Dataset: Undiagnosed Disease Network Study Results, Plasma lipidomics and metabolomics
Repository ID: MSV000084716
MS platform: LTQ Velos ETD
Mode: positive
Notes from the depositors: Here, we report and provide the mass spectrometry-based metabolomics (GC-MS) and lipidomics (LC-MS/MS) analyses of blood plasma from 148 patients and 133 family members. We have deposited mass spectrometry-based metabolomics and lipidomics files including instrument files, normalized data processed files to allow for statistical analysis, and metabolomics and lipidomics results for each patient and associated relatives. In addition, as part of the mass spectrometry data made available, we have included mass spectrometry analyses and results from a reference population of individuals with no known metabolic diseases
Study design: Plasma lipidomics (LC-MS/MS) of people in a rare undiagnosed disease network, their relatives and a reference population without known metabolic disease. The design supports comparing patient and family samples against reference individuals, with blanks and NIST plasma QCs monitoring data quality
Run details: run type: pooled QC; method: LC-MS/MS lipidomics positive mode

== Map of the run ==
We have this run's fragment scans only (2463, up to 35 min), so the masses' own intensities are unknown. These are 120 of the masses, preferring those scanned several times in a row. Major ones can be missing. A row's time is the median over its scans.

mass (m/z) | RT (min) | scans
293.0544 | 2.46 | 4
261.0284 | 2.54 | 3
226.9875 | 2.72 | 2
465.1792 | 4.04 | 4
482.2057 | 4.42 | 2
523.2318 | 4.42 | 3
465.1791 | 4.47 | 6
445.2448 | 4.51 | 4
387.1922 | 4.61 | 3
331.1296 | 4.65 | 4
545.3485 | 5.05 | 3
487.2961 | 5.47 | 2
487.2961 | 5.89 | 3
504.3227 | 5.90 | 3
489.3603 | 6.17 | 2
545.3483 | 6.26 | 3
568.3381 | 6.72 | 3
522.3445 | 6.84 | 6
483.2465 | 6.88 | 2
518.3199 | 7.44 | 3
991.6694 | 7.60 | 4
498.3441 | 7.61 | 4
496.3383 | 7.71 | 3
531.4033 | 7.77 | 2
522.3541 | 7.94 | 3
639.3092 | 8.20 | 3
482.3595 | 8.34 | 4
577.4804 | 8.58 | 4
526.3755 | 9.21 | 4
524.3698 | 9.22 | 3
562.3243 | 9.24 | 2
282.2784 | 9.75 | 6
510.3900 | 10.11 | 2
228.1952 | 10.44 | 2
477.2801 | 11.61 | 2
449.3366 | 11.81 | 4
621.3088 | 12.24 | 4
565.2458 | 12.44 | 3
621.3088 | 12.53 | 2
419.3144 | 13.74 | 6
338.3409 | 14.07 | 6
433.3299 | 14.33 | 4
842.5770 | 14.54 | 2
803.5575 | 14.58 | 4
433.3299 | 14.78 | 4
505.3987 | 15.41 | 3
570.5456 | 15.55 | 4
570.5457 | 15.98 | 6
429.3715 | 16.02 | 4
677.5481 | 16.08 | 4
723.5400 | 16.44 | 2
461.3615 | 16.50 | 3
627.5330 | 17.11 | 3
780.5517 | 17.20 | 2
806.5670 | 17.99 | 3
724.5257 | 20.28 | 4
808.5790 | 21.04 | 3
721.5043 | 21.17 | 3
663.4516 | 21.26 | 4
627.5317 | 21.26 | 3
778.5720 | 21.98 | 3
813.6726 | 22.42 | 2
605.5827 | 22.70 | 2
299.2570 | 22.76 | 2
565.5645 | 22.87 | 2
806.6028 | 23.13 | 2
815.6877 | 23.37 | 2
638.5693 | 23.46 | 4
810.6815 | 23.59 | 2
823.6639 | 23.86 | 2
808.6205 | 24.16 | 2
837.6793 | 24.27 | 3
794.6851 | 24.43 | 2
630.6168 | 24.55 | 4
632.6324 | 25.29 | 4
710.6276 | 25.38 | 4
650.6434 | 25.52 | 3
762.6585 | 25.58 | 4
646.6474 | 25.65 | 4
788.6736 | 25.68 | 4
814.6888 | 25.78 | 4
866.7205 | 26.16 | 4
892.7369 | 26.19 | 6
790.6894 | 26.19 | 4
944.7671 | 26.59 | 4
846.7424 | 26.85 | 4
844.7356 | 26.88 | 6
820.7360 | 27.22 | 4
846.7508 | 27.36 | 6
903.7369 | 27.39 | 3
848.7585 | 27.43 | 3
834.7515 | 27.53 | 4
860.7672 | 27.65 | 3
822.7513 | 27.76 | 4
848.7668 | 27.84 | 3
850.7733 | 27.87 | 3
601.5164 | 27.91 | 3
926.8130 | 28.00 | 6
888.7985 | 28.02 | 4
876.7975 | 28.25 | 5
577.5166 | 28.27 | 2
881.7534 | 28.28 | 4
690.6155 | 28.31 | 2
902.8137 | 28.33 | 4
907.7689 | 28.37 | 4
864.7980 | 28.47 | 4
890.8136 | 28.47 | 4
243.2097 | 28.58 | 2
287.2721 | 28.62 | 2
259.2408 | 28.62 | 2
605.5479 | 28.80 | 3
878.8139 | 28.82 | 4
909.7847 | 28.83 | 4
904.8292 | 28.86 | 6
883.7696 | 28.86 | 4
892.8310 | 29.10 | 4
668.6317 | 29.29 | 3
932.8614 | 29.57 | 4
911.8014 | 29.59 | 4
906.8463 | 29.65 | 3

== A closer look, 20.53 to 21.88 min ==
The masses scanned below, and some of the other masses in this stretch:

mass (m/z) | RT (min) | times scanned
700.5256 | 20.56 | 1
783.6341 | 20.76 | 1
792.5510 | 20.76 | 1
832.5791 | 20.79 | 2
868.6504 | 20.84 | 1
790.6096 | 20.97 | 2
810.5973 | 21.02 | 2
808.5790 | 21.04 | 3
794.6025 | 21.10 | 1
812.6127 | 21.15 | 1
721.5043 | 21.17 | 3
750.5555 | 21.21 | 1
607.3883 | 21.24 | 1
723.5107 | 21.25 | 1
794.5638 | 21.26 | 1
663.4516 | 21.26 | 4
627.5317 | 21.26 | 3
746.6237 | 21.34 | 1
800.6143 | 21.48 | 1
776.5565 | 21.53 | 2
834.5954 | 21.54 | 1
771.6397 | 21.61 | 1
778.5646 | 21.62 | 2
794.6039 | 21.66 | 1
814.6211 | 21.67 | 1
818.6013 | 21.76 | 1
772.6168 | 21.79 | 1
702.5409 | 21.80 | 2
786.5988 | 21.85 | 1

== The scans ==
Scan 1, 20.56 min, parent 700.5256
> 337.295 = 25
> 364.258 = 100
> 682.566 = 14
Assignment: Tentative composition C39H75NO7P+. A better scan would help confirm this.

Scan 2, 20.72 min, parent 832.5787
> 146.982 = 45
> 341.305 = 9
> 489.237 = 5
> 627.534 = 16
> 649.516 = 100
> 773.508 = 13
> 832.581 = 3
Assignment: Tentatively the lipid PC 38:4 (C46H84NO8P, [M+Na]+).
Assigned peaks:
- m/z 146.982 C2H5NaO4P+
- m/z 341.305 C21H41O3+
- m/z 489.237 C25H39NaO6P+
- m/z 627.534 C41H71O4+
- m/z 773.508 C43H75NaO8P+ (loss of C3H9N)
- m/z 832.581 precursor

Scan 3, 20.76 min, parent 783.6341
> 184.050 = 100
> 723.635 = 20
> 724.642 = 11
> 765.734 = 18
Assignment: Likely the lipid SM 40:3;O2 (C45H87N2O6P, [M+H]+). A better scan would help confirm this.

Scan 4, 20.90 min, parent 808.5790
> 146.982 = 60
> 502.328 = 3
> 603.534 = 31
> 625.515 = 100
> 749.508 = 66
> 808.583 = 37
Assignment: Tentative composition C44H84NNaO8P+.
Assigned peaks:
- m/z 146.982 C2H5NaO4P+
- m/z 603.534 C39H71O4+
- m/z 749.508 C41H75NaO8P+ (loss of C3H9N)
- m/z 808.583 precursor

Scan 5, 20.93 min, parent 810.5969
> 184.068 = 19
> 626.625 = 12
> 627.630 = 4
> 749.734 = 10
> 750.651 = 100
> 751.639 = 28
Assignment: Tentative composition C46H85NO8P+. Much of the strong signal is not assigned to this ion.

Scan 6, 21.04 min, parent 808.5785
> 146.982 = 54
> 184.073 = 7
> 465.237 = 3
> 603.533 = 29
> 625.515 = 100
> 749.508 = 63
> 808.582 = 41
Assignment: Tentative composition C44H84NNaO8P+.
Assigned peaks:
- m/z 146.982 C2H5NaO4P+
- m/z 749.508 C41H75NaO8P+ (loss of C3H9N)
- m/z 808.582 precursor

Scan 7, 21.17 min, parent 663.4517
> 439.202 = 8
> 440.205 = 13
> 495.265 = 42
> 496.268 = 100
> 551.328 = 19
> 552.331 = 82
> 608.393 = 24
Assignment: [M+H]+ of C42H63O4P, probably Tris(2,4-di-tert-butylphenyl)phosphate, CC(C)(C)c1ccc(OP(=O)(Oc2ccc(C(C)(C)C)cc2C(C)(C)C)Oc2ccc(C(C)(C)C)cc2C(C)(C)C)c(C(C)(C)C)c1.

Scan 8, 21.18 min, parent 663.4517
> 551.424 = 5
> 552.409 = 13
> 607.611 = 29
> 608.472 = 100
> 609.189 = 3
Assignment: Ion formula C42H64O4P+; adduct and structure open. A better scan would help confirm this. Much of the strong signal is not assigned to this ion.

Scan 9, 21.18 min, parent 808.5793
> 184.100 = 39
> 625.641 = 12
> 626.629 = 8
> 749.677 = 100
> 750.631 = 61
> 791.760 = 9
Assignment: Tentative composition C44H84NNaO8P+. A better scan would help confirm this. Much of the strong signal is not assigned to this ion.

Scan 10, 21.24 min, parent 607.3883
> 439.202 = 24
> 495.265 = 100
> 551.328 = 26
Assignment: Ion C38H56O4P+, likely [M+H]+ of C38H55O4P; structure open.
Assigned peaks:
- m/z 439.202 C26H32O4P+
- m/z 495.265 C30H40O4P+
- m/z 551.328 C34H48O4P+ (loss of C4H8)
Ranked candidates for C38H55O4P [M+H]+:
- 0.16 CC(C)(C)c1ccc(OP(=O)(Oc2ccc(C(C)(C)C)cc2C(C)(C)C)Oc2ccc(C(C)(C)C)cc2C(C)(C)C)cc1 (in silico)
- 0.04 (2-tert-butylphenyl) bis(2,4-ditert-butylphenyl) phosphate, CC(C)(C)c1ccc(OP(=O)(Oc2ccccc2C(C)(C)C)Oc2ccc(C(C)(C)C)cc2C(C)(C)C)c(C(C)(C)C)c1
- 0.80 something else

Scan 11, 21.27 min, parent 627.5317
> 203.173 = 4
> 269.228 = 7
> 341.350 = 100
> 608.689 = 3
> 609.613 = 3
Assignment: Ion formula C41H71O4+; adduct and structure open. A better scan would help confirm this. Much of the strong signal is not assigned to this ion.

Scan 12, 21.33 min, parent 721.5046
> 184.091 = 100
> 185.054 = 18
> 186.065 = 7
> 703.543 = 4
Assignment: Tentative composition C38H73O12+. A better scan would help confirm this. Much of the strong signal is not assigned to this ion.

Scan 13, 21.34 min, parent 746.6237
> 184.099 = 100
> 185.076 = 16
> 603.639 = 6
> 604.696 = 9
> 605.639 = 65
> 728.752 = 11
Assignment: Tentative composition C42H86N2O6P+. The selected precursor is its M+1 isotope peak.

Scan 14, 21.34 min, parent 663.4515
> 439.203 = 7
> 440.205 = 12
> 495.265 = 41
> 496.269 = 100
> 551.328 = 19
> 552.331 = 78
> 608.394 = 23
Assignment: [M+H]+ of C42H63O4P, probably Tris(2,4-di-tert-butylphenyl)phosphate, CC(C)(C)c1ccc(OP(=O)(Oc2ccc(C(C)(C)C)cc2C(C)(C)C)Oc2ccc(C(C)(C)C)cc2C(C)(C)C)c(C(C)(C)C)c1.

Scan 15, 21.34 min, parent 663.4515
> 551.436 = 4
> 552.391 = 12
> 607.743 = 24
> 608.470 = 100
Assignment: Ion formula C42H64O4P+; adduct and structure open. A better scan would help confirm this. Much of the strong signal is not assigned to this ion.

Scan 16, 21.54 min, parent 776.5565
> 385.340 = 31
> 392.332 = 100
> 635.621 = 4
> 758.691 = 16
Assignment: Ion formula C45H79NO7P+; adduct and structure open. A better scan would help confirm this.

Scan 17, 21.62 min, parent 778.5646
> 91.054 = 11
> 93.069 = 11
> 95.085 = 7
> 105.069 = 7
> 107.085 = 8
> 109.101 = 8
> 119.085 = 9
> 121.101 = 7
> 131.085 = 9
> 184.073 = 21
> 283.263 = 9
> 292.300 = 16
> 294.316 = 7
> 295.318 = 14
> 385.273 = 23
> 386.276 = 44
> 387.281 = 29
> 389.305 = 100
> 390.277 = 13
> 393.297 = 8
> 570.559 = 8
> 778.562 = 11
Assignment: Tentative composition C45H79NO7P+. The selected precursor is its M+2 isotope peak.

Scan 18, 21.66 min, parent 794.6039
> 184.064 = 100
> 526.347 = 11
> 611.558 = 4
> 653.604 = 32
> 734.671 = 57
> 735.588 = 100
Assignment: Tentatively the lipid PC 38:3 (C46H86NO8P, [M+H-H2O]+). A better scan would help confirm this.
Assigned peaks:
- m/z 735.588 C44H82NO5P+•

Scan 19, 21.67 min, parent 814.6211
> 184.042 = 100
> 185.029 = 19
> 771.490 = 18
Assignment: Tentative composition C46H87NO8P+. The selected precursor is its M+2 isotope peak.

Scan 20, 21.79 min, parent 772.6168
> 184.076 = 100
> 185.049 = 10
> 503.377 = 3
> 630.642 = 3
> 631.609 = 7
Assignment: Ion C44H87NO7P+, likely [M+H]+ of C44H86NO7P; structure open. A better scan would help confirm this.
Assigned peaks:
- m/z 184.076 C12H10NO+

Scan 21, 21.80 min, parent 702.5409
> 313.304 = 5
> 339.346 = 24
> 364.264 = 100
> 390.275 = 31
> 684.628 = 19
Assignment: Ion C39H77NO7P+, likely [M+H]+ of C39H76NO7P; structure open. Likely class: Glycerophospholipids.
Assigned peaks:
- m/z 364.264 C25H34NO+
- m/z 390.275 C20H41NO4P+

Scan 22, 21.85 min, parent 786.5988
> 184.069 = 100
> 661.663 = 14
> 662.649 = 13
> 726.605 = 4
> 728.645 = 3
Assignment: Ion formula C44H85NO8P+; adduct and structure open.

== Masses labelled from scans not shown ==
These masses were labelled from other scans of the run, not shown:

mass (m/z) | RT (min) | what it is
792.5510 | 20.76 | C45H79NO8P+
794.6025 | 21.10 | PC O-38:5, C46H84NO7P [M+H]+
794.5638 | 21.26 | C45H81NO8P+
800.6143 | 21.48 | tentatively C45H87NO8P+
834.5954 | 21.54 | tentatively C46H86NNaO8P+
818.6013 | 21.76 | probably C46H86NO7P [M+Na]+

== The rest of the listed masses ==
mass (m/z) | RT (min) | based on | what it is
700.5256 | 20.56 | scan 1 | tentatively C39H75NO7P+
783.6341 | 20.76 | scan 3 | likely SM 40:3;O2, C45H87N2O6P [M+H]+
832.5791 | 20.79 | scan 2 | tentatively PC 38:4, C46H84NO8P [M+Na]+
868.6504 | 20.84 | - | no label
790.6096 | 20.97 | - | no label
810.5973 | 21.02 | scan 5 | tentatively C46H85NO8P+ (the spectrum may be mixed)
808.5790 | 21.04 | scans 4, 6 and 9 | tentatively C44H84NNaO8P+
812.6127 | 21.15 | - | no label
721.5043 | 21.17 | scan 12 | tentatively C38H73O12+ (the spectrum may be mixed)
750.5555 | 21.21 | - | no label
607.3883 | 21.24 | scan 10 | probably C38H55O4P [M+H]+
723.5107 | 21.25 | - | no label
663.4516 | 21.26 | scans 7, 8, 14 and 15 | likely Tris(2,4-di-tert-butylphenyl)phosphate, C42H63O4P [M+H]+, usually a lab contaminant
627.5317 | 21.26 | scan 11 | probably C41H71O4+ (the spectrum may be mixed)
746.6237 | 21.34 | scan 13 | perhaps an isotope peak of C42H86N2O6P+
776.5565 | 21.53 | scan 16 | probably C45H79NO7P+
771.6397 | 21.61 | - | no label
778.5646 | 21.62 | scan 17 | perhaps an isotope peak of C45H79NO7P+
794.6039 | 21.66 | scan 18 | tentatively PC 38:3, C46H86NO8P [M+H-H2O]+
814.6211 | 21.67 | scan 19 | perhaps an isotope peak of C46H87NO8P+
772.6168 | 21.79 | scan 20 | probably C44H86NO7P [M+H]+
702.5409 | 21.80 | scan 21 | probably C39H76NO7P [M+H]+
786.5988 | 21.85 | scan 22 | probably C44H85NO8P+